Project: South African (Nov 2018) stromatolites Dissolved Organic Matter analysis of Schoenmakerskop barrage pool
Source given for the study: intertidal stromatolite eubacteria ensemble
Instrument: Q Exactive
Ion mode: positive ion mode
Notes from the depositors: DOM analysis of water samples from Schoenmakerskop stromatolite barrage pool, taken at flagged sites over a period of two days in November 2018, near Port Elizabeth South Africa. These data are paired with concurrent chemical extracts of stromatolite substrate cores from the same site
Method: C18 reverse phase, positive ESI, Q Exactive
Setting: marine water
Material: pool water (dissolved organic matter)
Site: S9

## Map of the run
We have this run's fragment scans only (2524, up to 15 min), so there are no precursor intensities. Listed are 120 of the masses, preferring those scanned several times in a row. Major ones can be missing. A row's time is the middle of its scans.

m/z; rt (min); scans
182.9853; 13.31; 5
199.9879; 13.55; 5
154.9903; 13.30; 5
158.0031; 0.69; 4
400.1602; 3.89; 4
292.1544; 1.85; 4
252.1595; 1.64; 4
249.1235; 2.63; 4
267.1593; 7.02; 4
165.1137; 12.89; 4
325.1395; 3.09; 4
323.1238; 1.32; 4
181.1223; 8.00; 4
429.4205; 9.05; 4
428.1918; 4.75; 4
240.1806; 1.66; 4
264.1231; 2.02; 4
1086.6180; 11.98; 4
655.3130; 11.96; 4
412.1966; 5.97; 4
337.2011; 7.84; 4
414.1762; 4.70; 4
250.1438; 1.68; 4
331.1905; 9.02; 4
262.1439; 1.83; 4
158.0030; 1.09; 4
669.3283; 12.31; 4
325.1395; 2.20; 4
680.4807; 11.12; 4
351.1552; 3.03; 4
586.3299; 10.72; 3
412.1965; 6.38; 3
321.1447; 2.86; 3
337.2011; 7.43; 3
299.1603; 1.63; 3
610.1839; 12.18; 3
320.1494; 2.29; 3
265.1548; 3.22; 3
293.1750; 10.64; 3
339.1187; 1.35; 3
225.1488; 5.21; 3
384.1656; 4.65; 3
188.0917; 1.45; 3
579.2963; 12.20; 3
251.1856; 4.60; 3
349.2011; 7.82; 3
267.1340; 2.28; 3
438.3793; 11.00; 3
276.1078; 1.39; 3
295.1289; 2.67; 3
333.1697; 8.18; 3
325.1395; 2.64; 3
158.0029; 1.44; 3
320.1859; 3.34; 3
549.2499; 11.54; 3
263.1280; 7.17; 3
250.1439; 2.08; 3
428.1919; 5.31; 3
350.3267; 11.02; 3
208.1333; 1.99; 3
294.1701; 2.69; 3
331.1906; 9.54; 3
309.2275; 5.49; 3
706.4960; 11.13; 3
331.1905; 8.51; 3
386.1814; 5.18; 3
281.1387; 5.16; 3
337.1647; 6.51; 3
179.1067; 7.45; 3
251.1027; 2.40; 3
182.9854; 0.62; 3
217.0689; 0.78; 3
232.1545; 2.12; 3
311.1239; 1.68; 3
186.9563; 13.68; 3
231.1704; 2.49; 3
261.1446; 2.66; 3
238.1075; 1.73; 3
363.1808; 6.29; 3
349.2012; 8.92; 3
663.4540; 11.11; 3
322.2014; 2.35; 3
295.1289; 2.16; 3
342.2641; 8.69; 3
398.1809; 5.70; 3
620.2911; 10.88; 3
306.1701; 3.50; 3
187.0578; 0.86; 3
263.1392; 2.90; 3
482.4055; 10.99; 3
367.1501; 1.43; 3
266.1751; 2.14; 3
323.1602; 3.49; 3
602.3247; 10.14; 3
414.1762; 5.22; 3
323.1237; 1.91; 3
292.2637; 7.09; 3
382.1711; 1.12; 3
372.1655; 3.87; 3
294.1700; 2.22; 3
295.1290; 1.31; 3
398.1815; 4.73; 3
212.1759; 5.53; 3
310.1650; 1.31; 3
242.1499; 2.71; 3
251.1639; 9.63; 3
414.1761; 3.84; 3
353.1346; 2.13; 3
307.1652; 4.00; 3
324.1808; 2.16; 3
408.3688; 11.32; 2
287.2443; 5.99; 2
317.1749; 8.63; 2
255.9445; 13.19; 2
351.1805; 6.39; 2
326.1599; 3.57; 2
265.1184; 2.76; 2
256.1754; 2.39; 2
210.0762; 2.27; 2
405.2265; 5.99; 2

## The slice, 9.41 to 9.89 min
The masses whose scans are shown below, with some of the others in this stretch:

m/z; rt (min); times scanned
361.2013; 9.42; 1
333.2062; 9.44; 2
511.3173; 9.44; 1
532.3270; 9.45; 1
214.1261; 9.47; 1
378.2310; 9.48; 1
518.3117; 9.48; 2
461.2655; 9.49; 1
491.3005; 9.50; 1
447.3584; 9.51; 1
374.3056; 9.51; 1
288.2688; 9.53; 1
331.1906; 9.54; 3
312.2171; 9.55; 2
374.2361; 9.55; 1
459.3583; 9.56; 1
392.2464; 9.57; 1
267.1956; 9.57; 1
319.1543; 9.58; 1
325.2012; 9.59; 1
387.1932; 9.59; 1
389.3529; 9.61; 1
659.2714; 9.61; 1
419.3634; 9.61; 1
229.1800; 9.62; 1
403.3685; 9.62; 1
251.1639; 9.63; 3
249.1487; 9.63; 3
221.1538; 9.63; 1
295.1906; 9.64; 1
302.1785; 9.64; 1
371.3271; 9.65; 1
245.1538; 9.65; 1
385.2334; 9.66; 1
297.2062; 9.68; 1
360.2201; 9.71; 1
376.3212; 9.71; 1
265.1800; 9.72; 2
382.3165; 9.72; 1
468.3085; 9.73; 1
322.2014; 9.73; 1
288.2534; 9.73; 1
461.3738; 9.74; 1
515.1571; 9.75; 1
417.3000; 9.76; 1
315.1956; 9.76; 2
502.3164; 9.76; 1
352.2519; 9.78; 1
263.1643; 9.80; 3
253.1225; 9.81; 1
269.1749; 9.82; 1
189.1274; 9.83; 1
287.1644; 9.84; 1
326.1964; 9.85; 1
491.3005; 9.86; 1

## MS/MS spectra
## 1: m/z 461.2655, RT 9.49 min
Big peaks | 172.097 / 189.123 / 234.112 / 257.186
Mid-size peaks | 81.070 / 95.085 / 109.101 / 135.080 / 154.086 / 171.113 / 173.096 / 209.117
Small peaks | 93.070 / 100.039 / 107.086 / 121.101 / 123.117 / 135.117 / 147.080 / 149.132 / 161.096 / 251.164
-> C25H37N2O6+; most likely C25H33NO6 as [M+NH4]+. No structure assigned. A better scan would help confirm this.
Annotated peaks:
- m/z 81.070 C6H9+
- m/z 93.070 C7H9+
- m/z 95.085 C7H11+
- m/z 100.039 C4H6NO2+
- m/z 107.086 C8H11+
- m/z 109.101 C8H13+
- m/z 121.101 C9H13+
- m/z 123.117 C9H15+
- m/z 135.080 C9H11O+
- m/z 135.117 C10H15+
- m/z 149.132 C11H17+
- m/z 154.086 C8H12NO2+
- m/z 161.096 C11H13O+
- m/z 171.113 C8H15N2O2+
- m/z 172.097 C8H14NO3+
- m/z 173.096 C12H13O+
- m/z 189.123 C8H17N2O3+
- m/z 209.117 C12H17O3+
- m/z 234.112 C13H16NO3+
- m/z 257.186 C13H25N2O3+
Chance of each structure for C25H33NO6 [M+NH4]+:
- CC(C)OCC(O)COc1ccc(C(C)(C)c2ccc(OCC3CNC(=O)O3)cc2)cc1 (in silico) 0.16
- none of these 0.84

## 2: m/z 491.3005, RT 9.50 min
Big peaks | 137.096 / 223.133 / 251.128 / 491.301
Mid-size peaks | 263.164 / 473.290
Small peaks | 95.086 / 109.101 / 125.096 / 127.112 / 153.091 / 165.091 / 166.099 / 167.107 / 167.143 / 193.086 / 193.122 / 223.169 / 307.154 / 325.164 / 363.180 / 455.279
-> Ion formula C28H43O7+; adduct and structure open.
Annotated peaks:
- m/z 109.101 C8H13+
- m/z 137.096 C9H13O+
- m/z 153.091 C9H13O2+
- m/z 165.091 C10H13O2+
- m/z 167.107 C10H15O2+
- m/z 167.143 C11H19O+
- m/z 193.086 C11H13O3+
- m/z 193.122 C12H17O2+
- m/z 223.133 C13H19O3+
- m/z 223.169 C14H23O2+
- m/z 251.128 C14H19O4+
- m/z 263.164 C16H23O3+
- m/z 307.154 C17H23O5+ (loss of C11H20O2)
- m/z 363.180 C20H27O6+ (loss of C8H16O)
- m/z 473.290 C28H41O6+ (loss of H2O)
- m/z 491.301 C28H43O7+ (precursor)

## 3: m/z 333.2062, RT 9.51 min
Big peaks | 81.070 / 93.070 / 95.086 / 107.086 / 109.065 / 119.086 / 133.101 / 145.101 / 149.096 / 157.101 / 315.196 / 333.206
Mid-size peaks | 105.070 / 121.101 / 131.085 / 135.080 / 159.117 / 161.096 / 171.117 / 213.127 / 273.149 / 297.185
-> Ion formula C20H29O4+; adduct and structure open. A better scan would help confirm this.
Annotated peaks:
- m/z 81.070 C6H9+
- m/z 93.070 C7H9+
- m/z 95.086 C7H11+
- m/z 105.070 C8H9+
- m/z 107.086 C8H11+
- m/z 109.065 C7H9O+
- m/z 119.086 C9H11+
- m/z 121.101 C9H13+
- m/z 131.085 C10H11+
- m/z 133.101 C10H13+
- m/z 135.080 C9H11O+ (loss of C11H18O3)
- m/z 145.101 C11H13+ (loss of C9H16O4)
- m/z 149.096 C10H13O+ (loss of C10H16O3)
- m/z 157.101 C12H13+ (loss of C8H16O4)
- m/z 159.117 C12H15+ (loss of C8H14O4)
- m/z 161.096 C11H13O+ (loss of C9H16O3)
- m/z 171.117 C13H15+ (loss of C7H14O4)
- m/z 213.127 C15H17O+ (loss of C5H12O3)
- m/z 273.149 C17H21O3+ (loss of C3H8O)
- m/z 297.185 C20H25O2+ (loss of 2 H2O)
- m/z 315.196 C20H27O3+ (loss of H2O)
- m/z 333.206 C20H29O4+ (precursor)

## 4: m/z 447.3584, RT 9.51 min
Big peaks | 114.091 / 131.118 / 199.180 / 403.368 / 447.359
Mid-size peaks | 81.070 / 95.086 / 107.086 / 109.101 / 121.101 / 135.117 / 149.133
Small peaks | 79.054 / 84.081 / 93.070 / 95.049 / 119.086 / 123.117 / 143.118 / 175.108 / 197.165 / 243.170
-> C27H47N2O3+; most likely C27H46N2O3 as [M+H]+. No structure assigned.
Annotated peaks:
- m/z 79.054 C6H7+
- m/z 81.070 C6H9+
- m/z 93.070 C7H9+
- m/z 95.086 C7H11+
- m/z 107.086 C8H11+
- m/z 109.101 C8H13+
- m/z 114.091 C6H12NO+
- m/z 121.101 C9H13+
- m/z 123.117 C9H15+
- m/z 131.118 C6H15N2O+
- m/z 135.117 C10H15+
- m/z 149.133 C11H17+
- m/z 175.108 C7H15N2O3+
- m/z 199.180 C11H23N2O+
- m/z 243.170 C12H23N2O3+
- m/z 403.368 C26H47N2O+ (loss of CO2)
- m/z 447.359 C27H47N2O3+ (precursor)

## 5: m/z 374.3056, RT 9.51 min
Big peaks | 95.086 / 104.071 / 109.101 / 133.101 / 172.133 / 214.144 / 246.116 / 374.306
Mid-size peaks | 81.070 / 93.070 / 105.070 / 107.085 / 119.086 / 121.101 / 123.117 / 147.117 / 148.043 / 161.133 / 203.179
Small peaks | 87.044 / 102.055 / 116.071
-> Best ion formula, uncertain: C24H40NO2+. A better scan would help confirm this.
Annotated peaks:
- m/z 81.070 C6H9+
- m/z 87.044 C4H7O2+
- m/z 93.070 C7H9+
- m/z 95.086 C7H11+
- m/z 102.055 C4H8NO2+
- m/z 104.071 C4H10NO2+
- m/z 105.070 C8H9+
- m/z 107.085 C8H11+
- m/z 109.101 C8H13+
- m/z 116.071 C5H10NO2+
- m/z 119.086 C9H11+
- m/z 121.101 C9H13+
- m/z 123.117 C9H15+
- m/z 133.101 C10H13+
- m/z 147.117 C11H15+
- m/z 161.133 C12H17+
- m/z 172.133 C9H18NO2+
- m/z 203.179 C15H23+ (loss of C9H17NO2)
- m/z 374.306 C24H40NO2+ (precursor)

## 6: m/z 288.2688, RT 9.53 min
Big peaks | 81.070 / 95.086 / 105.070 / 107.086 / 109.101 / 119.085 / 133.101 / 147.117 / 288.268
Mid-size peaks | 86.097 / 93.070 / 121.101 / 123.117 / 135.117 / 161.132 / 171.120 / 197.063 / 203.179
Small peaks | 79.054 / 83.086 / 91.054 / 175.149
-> Ion formula C20H34N+; adduct and structure open.
Annotated peaks:
- m/z 79.054 C6H7+
- m/z 81.070 C6H9+
- m/z 83.086 C6H11+
- m/z 86.097 C5H12N+
- m/z 91.054 C7H7+ (loss of C13H27N)
- m/z 93.070 C7H9+ (loss of C13H25N)
- m/z 95.086 C7H11+ (loss of C13H23N)
- m/z 105.070 C8H9+ (loss of C12H25N)
- m/z 107.086 C8H11+ (loss of C12H23N)
- m/z 109.101 C8H13+ (loss of C12H21N)
- m/z 119.085 C9H11+ (loss of C11H23N)
- m/z 121.101 C9H13+ (loss of C11H21N)
- m/z 123.117 C9H15+ (loss of C11H19N)
- m/z 133.101 C10H13+ (loss of C10H21N)
- m/z 135.117 C10H15+ (loss of C10H19N)
- m/z 147.117 C11H15+ (loss of C9H19N)
- m/z 161.132 C12H17+ (loss of C8H17N)
- m/z 175.149 C13H19+ (loss of C7H15N)
- m/z 203.179 C15H23+ (loss of C5H11N)
- m/z 288.268 C20H34N+ (precursor)

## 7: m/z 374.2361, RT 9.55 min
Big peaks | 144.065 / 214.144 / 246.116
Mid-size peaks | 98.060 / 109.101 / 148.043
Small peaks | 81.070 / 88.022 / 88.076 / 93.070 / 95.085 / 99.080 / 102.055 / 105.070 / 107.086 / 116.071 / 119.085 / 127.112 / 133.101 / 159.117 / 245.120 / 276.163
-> C19H36NO4S+; most likely C19H35NO4S as [M+H]+. No structure assigned.
Annotated peaks:
- m/z 98.060 C5H8NO+
- m/z 102.055 C4H8NO2+
- m/z 109.101 C8H13+
- m/z 127.112 C8H15O+
- m/z 144.065 C6H10NO3+
- m/z 148.043 C5H10NO2S+
- m/z 214.144 C11H20NO3+ (loss of C8H16OS)
- m/z 245.120 C12H21O3S+ (loss of C7H15NO)
- m/z 246.116 C11H20NO3S+ (loss of C8H16O)
- m/z 276.163 C13H26NO3S+ (loss of C6H10O)

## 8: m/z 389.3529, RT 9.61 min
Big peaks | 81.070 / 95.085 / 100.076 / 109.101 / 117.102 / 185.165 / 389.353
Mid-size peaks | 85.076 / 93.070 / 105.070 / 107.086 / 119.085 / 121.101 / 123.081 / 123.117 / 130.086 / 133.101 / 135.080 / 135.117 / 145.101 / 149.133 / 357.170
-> Ion formula C25H45N2O+; adduct and structure open. Class: Prenol lipids.
Annotated peaks:
- m/z 81.070 C6H9+
- m/z 85.076 C4H9N2+
- m/z 93.070 C7H9+
- m/z 95.085 C7H11+
- m/z 100.076 C5H10NO+
- m/z 105.070 C8H9+
- m/z 107.086 C8H11+
- m/z 109.101 C8H13+
- m/z 117.102 C5H13N2O+
- m/z 119.085 C9H11+
- m/z 121.101 C9H13+
- m/z 123.081 C8H11O+
- m/z 123.117 C9H15+
- m/z 133.101 C10H13+
- m/z 135.080 C9H11O+
- m/z 135.117 C10H15+
- m/z 145.101 C11H13+
- m/z 149.133 C11H17+
- m/z 185.165 C10H21N2O+
- m/z 389.353 C25H45N2O+ (precursor)

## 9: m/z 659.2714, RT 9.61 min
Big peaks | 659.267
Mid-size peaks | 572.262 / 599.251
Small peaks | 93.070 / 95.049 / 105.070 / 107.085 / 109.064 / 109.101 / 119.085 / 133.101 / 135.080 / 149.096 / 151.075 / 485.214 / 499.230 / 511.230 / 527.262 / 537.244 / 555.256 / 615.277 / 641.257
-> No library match. No confident formula. Neutral losses: C2H4O2 to 599.251. Small ions: 151.075 C9H11O2+, 135.080 C9H11O+, 119.085 C9H11+, 109.101 C8H13+, 109.064 C7H9O+, 105.070 C8H9+, 95.049 C6H7O+, 93.070 C7H9+.

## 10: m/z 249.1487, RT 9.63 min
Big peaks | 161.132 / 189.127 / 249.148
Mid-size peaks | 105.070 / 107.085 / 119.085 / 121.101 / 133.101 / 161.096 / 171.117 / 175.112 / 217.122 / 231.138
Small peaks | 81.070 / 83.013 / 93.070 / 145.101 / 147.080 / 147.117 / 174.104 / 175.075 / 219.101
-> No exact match. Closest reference: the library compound, COC(=O)C1=CC(O)C23OC1CC2(C)CCC(C(C)C)O3 ([M+H-2H2O]+ 261.1485), shifted by -12.0000 (-C). Ion formula C15H21O3+. Treat the relationship as a lead only.
Annotated peaks:
- m/z 81.070 C6H9+ (loss of C9H12O3)
- m/z 93.070 C7H9+ (loss of C8H12O3)
- m/z 105.070 C8H9+ (loss of C7H12O3)
- m/z 107.085 C8H11+ (loss of C7H10O3)
- m/z 119.085 C9H11+ (loss of C6H10O3)
- m/z 121.101 C9H13+ (loss of C6H8O3)
- m/z 133.101 C10H13+ (loss of C5H8O3)
- m/z 145.101 C11H13+ (loss of C4H8O3)
- m/z 147.080 C10H11O+ (loss of C5H10O2)
- m/z 147.117 C11H15+ (loss of C4H6O3)
- m/z 161.096 C11H13O+ (loss of C4H8O2)
- m/z 161.132 C12H17+ (loss of C3H4O3)
- m/z 171.117 C13H15+ (loss of C2H6O3)
- m/z 175.075 C11H11O2+ (loss of C4H10O)
- m/z 189.127 C13H17O+ (loss of C2H4O2)
- m/z 217.122 C14H17O2+ (loss of CH4O)
- m/z 231.138 C15H19O2+ (loss of H2O)
- m/z 249.148 C15H21O3+ (precursor)

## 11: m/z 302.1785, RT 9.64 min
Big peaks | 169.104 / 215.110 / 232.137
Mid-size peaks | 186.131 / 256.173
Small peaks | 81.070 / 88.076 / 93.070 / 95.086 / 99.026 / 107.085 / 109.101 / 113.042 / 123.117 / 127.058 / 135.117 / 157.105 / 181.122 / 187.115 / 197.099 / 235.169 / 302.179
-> C15H28NO3S+; most likely C15H27NO3S as [M+H]+. No structure assigned.
Annotated peaks:
- m/z 88.076 C4H10NO+
- m/z 93.070 C7H9+
- m/z 113.042 C6H9S+ (loss of C9H19NO3)
- m/z 127.058 C7H11S+ (loss of C8H17NO3)
- m/z 135.117 C10H15+ (loss of C5H13NO3S)
- m/z 157.105 C9H17S+ (loss of C6H11NO3)
- m/z 169.104 C10H17S+ (loss of C5H11NO3)
- m/z 186.131 C10H20NS+ (loss of C5H8O3)
- m/z 215.110 C11H19O2S+ (loss of C4H9NO)
- m/z 232.137 C11H22NO2S+ (loss of C4H6O)
- m/z 256.173 C14H26NOS+ (loss of CH2O2)
- m/z 302.179 C15H28NO3S+ (precursor)

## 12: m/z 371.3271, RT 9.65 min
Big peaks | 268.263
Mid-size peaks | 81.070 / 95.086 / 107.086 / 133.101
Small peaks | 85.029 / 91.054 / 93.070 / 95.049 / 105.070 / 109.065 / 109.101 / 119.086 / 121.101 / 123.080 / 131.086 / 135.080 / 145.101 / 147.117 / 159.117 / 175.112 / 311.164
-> Ion formula C21H43N2O3+; adduct and structure open.
Annotated peaks:
- m/z 81.070 C6H9+
- m/z 85.029 C4H5O2+
- m/z 91.054 C7H7+
- m/z 93.070 C7H9+
- m/z 95.049 C6H7O+
- m/z 95.086 C7H11+
- m/z 105.070 C8H9+
- m/z 107.086 C8H11+
- m/z 109.065 C7H9O+
- m/z 109.101 C8H13+
- m/z 119.086 C9H11+
- m/z 121.101 C9H13+
- m/z 123.080 C8H11O+
- m/z 131.086 C10H11+
- m/z 133.101 C10H13+
- m/z 135.080 C9H11O+
- m/z 145.101 C11H13+
- m/z 147.117 C11H15+
- m/z 159.117 C12H15+
- m/z 175.112 C12H15O+
- m/z 268.263 C17H34NO+ (loss of C4H9NO2)

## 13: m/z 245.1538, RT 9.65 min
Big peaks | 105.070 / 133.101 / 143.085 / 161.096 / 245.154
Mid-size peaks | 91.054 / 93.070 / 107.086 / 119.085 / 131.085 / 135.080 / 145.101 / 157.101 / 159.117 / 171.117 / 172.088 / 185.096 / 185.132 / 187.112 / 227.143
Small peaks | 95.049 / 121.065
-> Ion formula C16H21O2+; adduct and structure open.
Annotated peaks:
- m/z 91.054 C7H7+ (loss of C9H14O2)
- m/z 93.070 C7H9+ (loss of C9H12O2)
- m/z 95.049 C6H7O+ (loss of C10H14O)
- m/z 105.070 C8H9+ (loss of C8H12O2)
- m/z 107.086 C8H11+ (loss of C8H10O2)
- m/z 119.085 C9H11+ (loss of C7H10O2)
- m/z 121.065 C8H9O+ (loss of C8H12O)
- m/z 131.085 C10H11+ (loss of C6H10O2)
- m/z 133.101 C10H13+ (loss of C6H8O2)
- m/z 135.080 C9H11O+ (loss of C7H10O)
- m/z 143.085 C11H11+ (loss of C5H10O2)
- m/z 145.101 C11H13+ (loss of C5H8O2)
- m/z 157.101 C12H13+ (loss of C4H8O2)
- m/z 159.117 C12H15+ (loss of C4H6O2)
- m/z 161.096 C11H13O+ (loss of C5H8O)
- m/z 171.117 C13H15+ (loss of C3H6O2)
- m/z 172.088 C12H12O+•
- m/z 185.096 C13H13O+ (loss of C3H8O)
- m/z 185.132 C14H17+ (loss of C2H4O2)
- m/z 187.112 C13H15O+ (loss of C3H6O)
- m/z 227.143 C16H19O+ (loss of H2O)
- m/z 245.154 C16H21O2+ (precursor)

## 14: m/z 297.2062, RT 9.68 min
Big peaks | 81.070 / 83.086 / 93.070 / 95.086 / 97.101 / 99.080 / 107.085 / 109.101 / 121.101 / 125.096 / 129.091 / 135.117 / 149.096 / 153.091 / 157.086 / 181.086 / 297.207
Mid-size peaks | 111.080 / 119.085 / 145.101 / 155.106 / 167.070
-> Best ion formula, uncertain: C17H29O4+.
Annotated peaks:
- m/z 81.070 C6H9+
- m/z 83.086 C6H11+
- m/z 93.070 C7H9+
- m/z 95.086 C7H11+
- m/z 97.101 C7H13+
- m/z 99.080 C6H11O+ (loss of C11H18O3)
- m/z 107.085 C8H11+ (loss of C9H18O4)
- m/z 109.101 C8H13+ (loss of C9H16O4)
- m/z 111.080 C7H11O+ (loss of C10H18O3)
- m/z 119.085 C9H11+ (loss of C8H18O4)
- m/z 121.101 C9H13+ (loss of C8H16O4)
- m/z 125.096 C8H13O+ (loss of C9H16O3)
- m/z 129.091 C7H13O2+ (loss of C10H16O2)
- m/z 135.117 C10H15+ (loss of C7H14O4)
- m/z 145.101 C11H13+
- m/z 149.096 C10H13O+ (loss of C7H16O3)
- m/z 153.091 C9H13O2+ (loss of C8H16O2)
- m/z 155.106 C9H15O2+ (loss of C8H14O2)
- m/z 157.086 C8H13O3+ (loss of C9H16O)
- m/z 167.070 C9H11O3+ (loss of C8H18O)
- m/z 181.086 C10H13O3+ (loss of C7H16O)
- m/z 297.207 C17H29O4+ (precursor)

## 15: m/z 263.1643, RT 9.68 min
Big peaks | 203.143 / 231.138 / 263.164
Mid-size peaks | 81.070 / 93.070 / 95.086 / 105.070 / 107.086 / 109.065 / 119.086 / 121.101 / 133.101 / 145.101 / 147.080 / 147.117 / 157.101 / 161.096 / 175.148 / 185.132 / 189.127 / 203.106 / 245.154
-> Level 3: related to the [M+H]+ ion of Damsin, C=C1C(=O)OC2C1CCC(C)C1CCC(=O)C12C, with +CH2 (+14.0157 Da). That gives C16H22O3 ([M+H]+). The formula is firmer than the structure.
Annotated peaks:
- m/z 81.070 C6H9+ (loss of C10H14O3)
- m/z 93.070 C7H9+ (loss of C9H14O3)
- m/z 95.086 C7H11+ (loss of C9H12O3)
- m/z 105.070 C8H9+ (loss of C8H14O3)
- m/z 107.086 C8H11+ (loss of C8H12O3)
- m/z 109.065 C7H9O+ (loss of C9H14O2)
- m/z 119.086 C9H11+ (loss of C7H12O3)
- m/z 121.101 C9H13+ (loss of C7H10O3)
- m/z 133.101 C10H13+ (loss of C6H10O3)
- m/z 145.101 C11H13+ (loss of C5H10O3)
- m/z 147.080 C10H11O+ (loss of C6H12O2)
- m/z 147.117 C11H15+ (loss of C5H8O3)
- m/z 157.101 C12H13+ (loss of C4H10O3)
- m/z 161.096 C11H13O+ (loss of C5H10O2)
- m/z 175.148 C13H19+ (loss of C3H4O3)
- m/z 185.132 C14H17+ (loss of C2H6O3)
- m/z 189.127 C13H17O+ (loss of C3H6O2)
- m/z 203.106 C13H15O2+ (loss of C3H8O)
- m/z 203.143 C14H19O+ (loss of C2H4O2)
- m/z 231.138 C15H19O2+ (loss of CH4O)
- m/z 245.154 C16H21O2+ (loss of H2O)
- m/z 263.164 C16H23O3+ (precursor)

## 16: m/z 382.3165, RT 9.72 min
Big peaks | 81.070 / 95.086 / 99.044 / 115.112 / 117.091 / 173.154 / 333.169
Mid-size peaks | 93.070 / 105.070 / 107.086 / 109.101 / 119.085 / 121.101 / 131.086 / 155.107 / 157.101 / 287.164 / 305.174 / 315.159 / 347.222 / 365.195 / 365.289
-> C19H44NO6+; most likely C19H40O6 as [M+NH4]+. No structure assigned.
Annotated peaks:
- m/z 81.070 C6H9+
- m/z 93.070 C7H9+
- m/z 95.086 C7H11+
- m/z 99.044 C5H7O2+
- m/z 105.070 C8H9+
- m/z 107.086 C8H11+
- m/z 109.101 C8H13+
- m/z 115.112 C7H15O+
- m/z 117.091 C6H13O2+
- m/z 119.085 C9H11+
- m/z 121.101 C9H13+
- m/z 131.086 C10H11+
- m/z 155.107 C9H15O2+
- m/z 157.101 C12H13+
- m/z 173.154 C10H21O2+
- m/z 365.289 C19H41O6+ (loss of NH3)

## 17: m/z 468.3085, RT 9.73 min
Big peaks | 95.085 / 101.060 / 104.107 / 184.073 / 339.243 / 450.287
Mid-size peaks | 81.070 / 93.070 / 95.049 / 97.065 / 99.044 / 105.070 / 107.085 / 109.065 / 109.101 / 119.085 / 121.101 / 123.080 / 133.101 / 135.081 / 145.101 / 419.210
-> LPC 14:0, C22H46NO7P, [M+H]+; lysophosphatidylcholine by its class-specific fragments. Branching and the place of the chain on the backbone are not determined.
Annotated peaks:
- m/z 81.070 C6H9+
- m/z 93.070 C7H9+
- m/z 95.049 C6H7O+
- m/z 95.085 C7H11+
- m/z 97.065 C6H9O+
- m/z 99.044 C5H7O2+
- m/z 101.060 C5H9O2+
- m/z 104.107 C5H14NO+
- m/z 105.070 C8H9+
- m/z 107.085 C8H11+
- m/z 109.065 C7H9O+
- m/z 109.101 C8H13+
- m/z 119.085 C9H11+
- m/z 121.101 C9H13+
- m/z 123.080 C8H11O+
- m/z 133.101 C10H13+
- m/z 135.081 C9H11O+
- m/z 145.101 C11H13+
- m/z 184.073 C5H15NO4P+

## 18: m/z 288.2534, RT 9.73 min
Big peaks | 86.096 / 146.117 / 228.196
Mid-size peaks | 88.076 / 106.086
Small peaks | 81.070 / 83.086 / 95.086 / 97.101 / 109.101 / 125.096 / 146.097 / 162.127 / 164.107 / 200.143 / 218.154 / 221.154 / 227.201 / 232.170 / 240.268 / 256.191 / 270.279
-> C16H34NO3+; most likely C16H33NO3 as [M+H]+. No structure assigned.
Annotated peaks:
- m/z 86.096 C5H12N+
- m/z 88.076 C4H10NO+
- m/z 106.086 C4H12NO2+ (loss of C12H22O)
- m/z 125.096 C8H13O+
- m/z 146.117 C7H16NO2+ (loss of C9H18O)
- m/z 227.201 C14H27O2+ (loss of C2H7NO)
- m/z 228.196 C13H26NO2+ (loss of C3H8O)

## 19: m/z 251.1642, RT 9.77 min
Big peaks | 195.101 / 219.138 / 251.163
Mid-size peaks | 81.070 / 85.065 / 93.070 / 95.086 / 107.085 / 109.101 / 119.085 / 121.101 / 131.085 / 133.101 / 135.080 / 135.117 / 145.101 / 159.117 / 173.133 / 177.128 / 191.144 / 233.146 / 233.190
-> C15H23O3+; most likely C15H22O3 as [M+H]+. No structure assigned.
Annotated peaks:
- m/z 81.070 C6H9+ (loss of C9H14O3)
- m/z 85.065 C5H9O+ (loss of C10H14O2)
- m/z 93.070 C7H9+ (loss of C8H14O3)
- m/z 95.086 C7H11+ (loss of C8H12O3)
- m/z 107.085 C8H11+ (loss of C7H12O3)
- m/z 109.101 C8H13+ (loss of C7H10O3)
- m/z 119.085 C9H11+ (loss of C6H12O3)
- m/z 121.101 C9H13+ (loss of C6H10O3)
- m/z 131.085 C10H11+ (loss of C5H12O3)
- m/z 133.101 C10H13+ (loss of C5H10O3)
- m/z 135.080 C9H11O+ (loss of C6H12O2)
- m/z 135.117 C10H15+ (loss of C5H8O3)
- m/z 145.101 C11H13+ (loss of C4H10O3)
- m/z 159.117 C12H15+ (loss of C3H8O3)
- m/z 173.133 C13H17+ (loss of C2H6O3)
- m/z 177.128 C12H17O+ (loss of C3H6O2)
- m/z 191.144 C13H19O+ (loss of C2H4O2)
- m/z 195.101 C11H15O3+ (loss of C4H8)
- m/z 219.138 C14H19O2+ (loss of CH4O)
- m/z 251.163 C15H23O3+ (precursor)

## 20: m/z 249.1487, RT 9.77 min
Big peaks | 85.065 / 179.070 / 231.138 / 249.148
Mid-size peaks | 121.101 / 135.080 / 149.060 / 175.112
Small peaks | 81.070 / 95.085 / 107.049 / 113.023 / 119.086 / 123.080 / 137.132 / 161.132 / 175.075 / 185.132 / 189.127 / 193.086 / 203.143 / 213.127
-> C15H21O3+; most likely C15H20O3 as [M+H]+. No structure assigned.
Annotated peaks:
- m/z 81.070 C6H9+ (loss of C9H12O3)
- m/z 85.065 C5H9O+ (loss of C10H12O2)
- m/z 95.085 C7H11+ (loss of C8H10O3)
- m/z 113.023 C5H5O3+ (loss of C10H16)
- m/z 119.086 C9H11+ (loss of C6H10O3)
- m/z 121.101 C9H13+ (loss of C6H8O3)
- m/z 135.080 C9H11O+ (loss of C6H10O2)
- m/z 137.132 C10H17+ (loss of C5H4O3)
- m/z 149.060 C9H9O2+ (loss of C6H12O)
- m/z 161.132 C12H17+ (loss of C3H4O3)
- m/z 175.075 C11H11O2+ (loss of C4H10O)
- m/z 175.112 C12H15O+ (loss of C3H6O2)
- m/z 179.070 C10H11O3+ (loss of C5H10)
- m/z 189.127 C13H17O+ (loss of C2H4O2)
- m/z 193.086 C11H13O3+ (loss of C4H8)
- m/z 203.143 C14H19O+ (loss of CH2O2)
- m/z 213.127 C15H17O+ (loss of 2 H2O)
- m/z 231.138 C15H19O2+ (loss of H2O)
- m/z 249.148 C15H21O3+ (precursor)

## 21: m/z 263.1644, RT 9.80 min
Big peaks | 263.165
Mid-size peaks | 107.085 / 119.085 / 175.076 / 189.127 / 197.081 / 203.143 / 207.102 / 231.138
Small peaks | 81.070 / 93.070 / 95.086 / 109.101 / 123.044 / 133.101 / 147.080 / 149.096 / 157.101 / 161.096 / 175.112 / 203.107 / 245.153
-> Ion formula C16H23O3+; adduct and structure open.
Annotated peaks:
- m/z 81.070 C6H9+ (loss of C10H14O3)
- m/z 93.070 C7H9+ (loss of C9H14O3)
- m/z 95.086 C7H11+ (loss of C9H12O3)
- m/z 107.085 C8H11+ (loss of C8H12O3)
- m/z 109.101 C8H13+ (loss of C8H10O3)
- m/z 119.085 C9H11+ (loss of C7H12O3)
- m/z 123.044 C7H7O2+ (loss of C9H16O)
- m/z 133.101 C10H13+ (loss of C6H10O3)
- m/z 147.080 C10H11O+ (loss of C6H12O2)
- m/z 149.096 C10H13O+ (loss of C6H10O2)
- m/z 157.101 C12H13+ (loss of C4H10O3)
- m/z 161.096 C11H13O+ (loss of C5H10O2)
- m/z 175.076 C11H11O2+ (loss of C5H12O)
- m/z 175.112 C12H15O+ (loss of C4H8O2)
- m/z 189.127 C13H17O+ (loss of C3H6O2)
- m/z 203.107 C13H15O2+ (loss of C3H8O)
- m/z 203.143 C14H19O+ (loss of C2H4O2)
- m/z 207.102 C12H15O3+ (loss of C4H8)
- m/z 231.138 C15H19O2+ (loss of CH4O)
- m/z 245.153 C16H21O2+ (loss of H2O)
- m/z 263.165 C16H23O3+ (precursor)

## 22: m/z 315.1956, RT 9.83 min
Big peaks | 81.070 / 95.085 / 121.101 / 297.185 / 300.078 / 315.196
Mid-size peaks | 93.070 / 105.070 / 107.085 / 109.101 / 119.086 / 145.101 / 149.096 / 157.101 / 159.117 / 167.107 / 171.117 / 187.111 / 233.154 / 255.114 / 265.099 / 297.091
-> Ion formula C20H27O3+; adduct and structure open.
Annotated peaks:
- m/z 81.070 C6H9+
- m/z 93.070 C7H9+
- m/z 95.085 C7H11+
- m/z 105.070 C8H9+
- m/z 107.085 C8H11+
- m/z 109.101 C8H13+
- m/z 119.086 C9H11+ (loss of C11H16O3)
- m/z 121.101 C9H13+ (loss of C11H14O3)
- m/z 145.101 C11H13+ (loss of C9H14O3)
- m/z 149.096 C10H13O+ (loss of C10H14O2)
- m/z 157.101 C12H13+ (loss of C8H14O3)
- m/z 159.117 C12H15+ (loss of C8H12O3)
- m/z 167.107 C10H15O2+ (loss of C10H12O)
- m/z 171.117 C13H15+ (loss of C7H12O3)
- m/z 187.111 C13H15O+ (loss of C7H12O2)
- m/z 233.154 C15H21O2+ (loss of C5H6O)
- m/z 297.185 C20H25O2+ (loss of H2O)
- m/z 315.196 C20H27O3+ (precursor)

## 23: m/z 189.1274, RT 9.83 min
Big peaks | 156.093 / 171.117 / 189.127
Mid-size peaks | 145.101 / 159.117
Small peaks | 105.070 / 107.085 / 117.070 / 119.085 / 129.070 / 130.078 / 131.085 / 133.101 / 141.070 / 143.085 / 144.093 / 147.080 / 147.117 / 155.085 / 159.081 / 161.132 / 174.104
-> Ion formula C13H17O+; adduct and structure open.
Annotated peaks:
- m/z 143.085 C11H11+ (loss of C2H6O)
- m/z 145.101 C11H13+ (loss of C2H4O)
- m/z 147.117 C11H15+ (loss of C2H2O)
- m/z 156.093 C12H12+•
- m/z 159.117 C12H15+ (loss of CH2O)
- m/z 171.117 C13H15+ (loss of H2O)
- m/z 189.127 C13H17O+ (precursor)

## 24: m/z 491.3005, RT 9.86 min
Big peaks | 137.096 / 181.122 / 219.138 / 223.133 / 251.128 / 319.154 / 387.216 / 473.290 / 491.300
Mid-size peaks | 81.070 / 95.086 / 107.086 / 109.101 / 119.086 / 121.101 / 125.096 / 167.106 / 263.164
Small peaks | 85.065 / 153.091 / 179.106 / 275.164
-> Ion formula C28H43O7+; adduct and structure open. Class: Pyrans.
Annotated peaks:
- m/z 81.070 C6H9+
- m/z 85.065 C5H9O+
- m/z 95.086 C7H11+
- m/z 107.086 C8H11+
- m/z 109.101 C8H13+
- m/z 119.086 C9H11+
- m/z 121.101 C9H13+
- m/z 125.096 C8H13O+
- m/z 137.096 C9H13O+
- m/z 153.091 C9H13O2+
- m/z 167.106 C10H15O2+
- m/z 179.106 C11H15O2+
- m/z 181.122 C11H17O2+
- m/z 219.138 C14H19O2+
- m/z 223.133 C13H19O3+
- m/z 251.128 C14H19O4+
- m/z 263.164 C16H23O3+
- m/z 275.164 C17H23O3+
- m/z 319.154 C18H23O5+ (loss of C10H20O2)
- m/z 387.216 C23H31O5+ (loss of C5H12O2)
- m/z 473.290 C28H41O6+ (loss of H2O)
- m/z 491.300 C28H43O7+ (precursor)

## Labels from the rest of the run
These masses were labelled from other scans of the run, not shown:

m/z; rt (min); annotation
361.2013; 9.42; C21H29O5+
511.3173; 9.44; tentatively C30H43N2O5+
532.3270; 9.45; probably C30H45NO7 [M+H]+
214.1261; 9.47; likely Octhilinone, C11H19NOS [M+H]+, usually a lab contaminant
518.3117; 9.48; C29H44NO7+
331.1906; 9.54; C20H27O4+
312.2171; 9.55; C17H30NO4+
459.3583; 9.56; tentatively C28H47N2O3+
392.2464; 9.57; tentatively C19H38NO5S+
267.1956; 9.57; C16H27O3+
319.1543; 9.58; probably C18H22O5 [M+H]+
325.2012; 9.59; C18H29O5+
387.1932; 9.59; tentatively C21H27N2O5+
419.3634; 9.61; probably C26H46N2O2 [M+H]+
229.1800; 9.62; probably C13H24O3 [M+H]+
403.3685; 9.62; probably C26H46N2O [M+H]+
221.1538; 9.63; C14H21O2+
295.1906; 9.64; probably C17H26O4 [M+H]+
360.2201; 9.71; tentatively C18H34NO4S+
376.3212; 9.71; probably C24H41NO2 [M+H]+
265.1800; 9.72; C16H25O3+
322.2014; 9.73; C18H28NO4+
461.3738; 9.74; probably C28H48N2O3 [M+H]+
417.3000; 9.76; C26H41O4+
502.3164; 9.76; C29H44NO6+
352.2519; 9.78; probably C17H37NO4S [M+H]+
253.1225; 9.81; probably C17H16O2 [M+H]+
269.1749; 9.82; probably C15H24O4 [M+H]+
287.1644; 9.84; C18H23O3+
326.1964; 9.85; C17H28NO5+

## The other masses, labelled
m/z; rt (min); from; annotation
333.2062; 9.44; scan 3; probably C20H29O4+
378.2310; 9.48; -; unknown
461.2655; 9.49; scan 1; probably C25H33NO6 [M+NH4]+
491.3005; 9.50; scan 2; C28H43O7+
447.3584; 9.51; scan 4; probably C27H46N2O3 [M+H]+
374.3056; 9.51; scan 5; tentatively C24H40NO2+
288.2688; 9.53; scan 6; C20H34N+
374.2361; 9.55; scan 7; probably C19H35NO4S [M+H]+
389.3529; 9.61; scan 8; C25H45N2O+
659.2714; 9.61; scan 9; unknown
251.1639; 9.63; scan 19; probably C15H22O3 [M+H]+
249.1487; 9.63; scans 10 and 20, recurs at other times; probably C15H20O3 [M+H]+ (perhaps background, or a peak's tail)
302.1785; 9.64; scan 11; probably C15H27NO3S [M+H]+
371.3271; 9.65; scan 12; C21H43N2O3+
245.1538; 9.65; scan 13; C16H21O2+
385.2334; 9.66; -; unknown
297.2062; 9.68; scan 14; tentatively C17H29O4+
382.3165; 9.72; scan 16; probably C19H40O6 [M+NH4]+
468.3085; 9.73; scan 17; LPC 14:0, C22H46NO7P [M+H]+
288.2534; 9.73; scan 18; probably C16H33NO3 [M+H]+
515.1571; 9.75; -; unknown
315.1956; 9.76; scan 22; C20H27O3+
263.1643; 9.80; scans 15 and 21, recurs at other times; probably C16H22O3 [M+H]+ (perhaps background, or a peak's tail)
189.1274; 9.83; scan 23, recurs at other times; C13H17O+ (perhaps background, or a peak's tail)
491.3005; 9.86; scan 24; C28H43O7+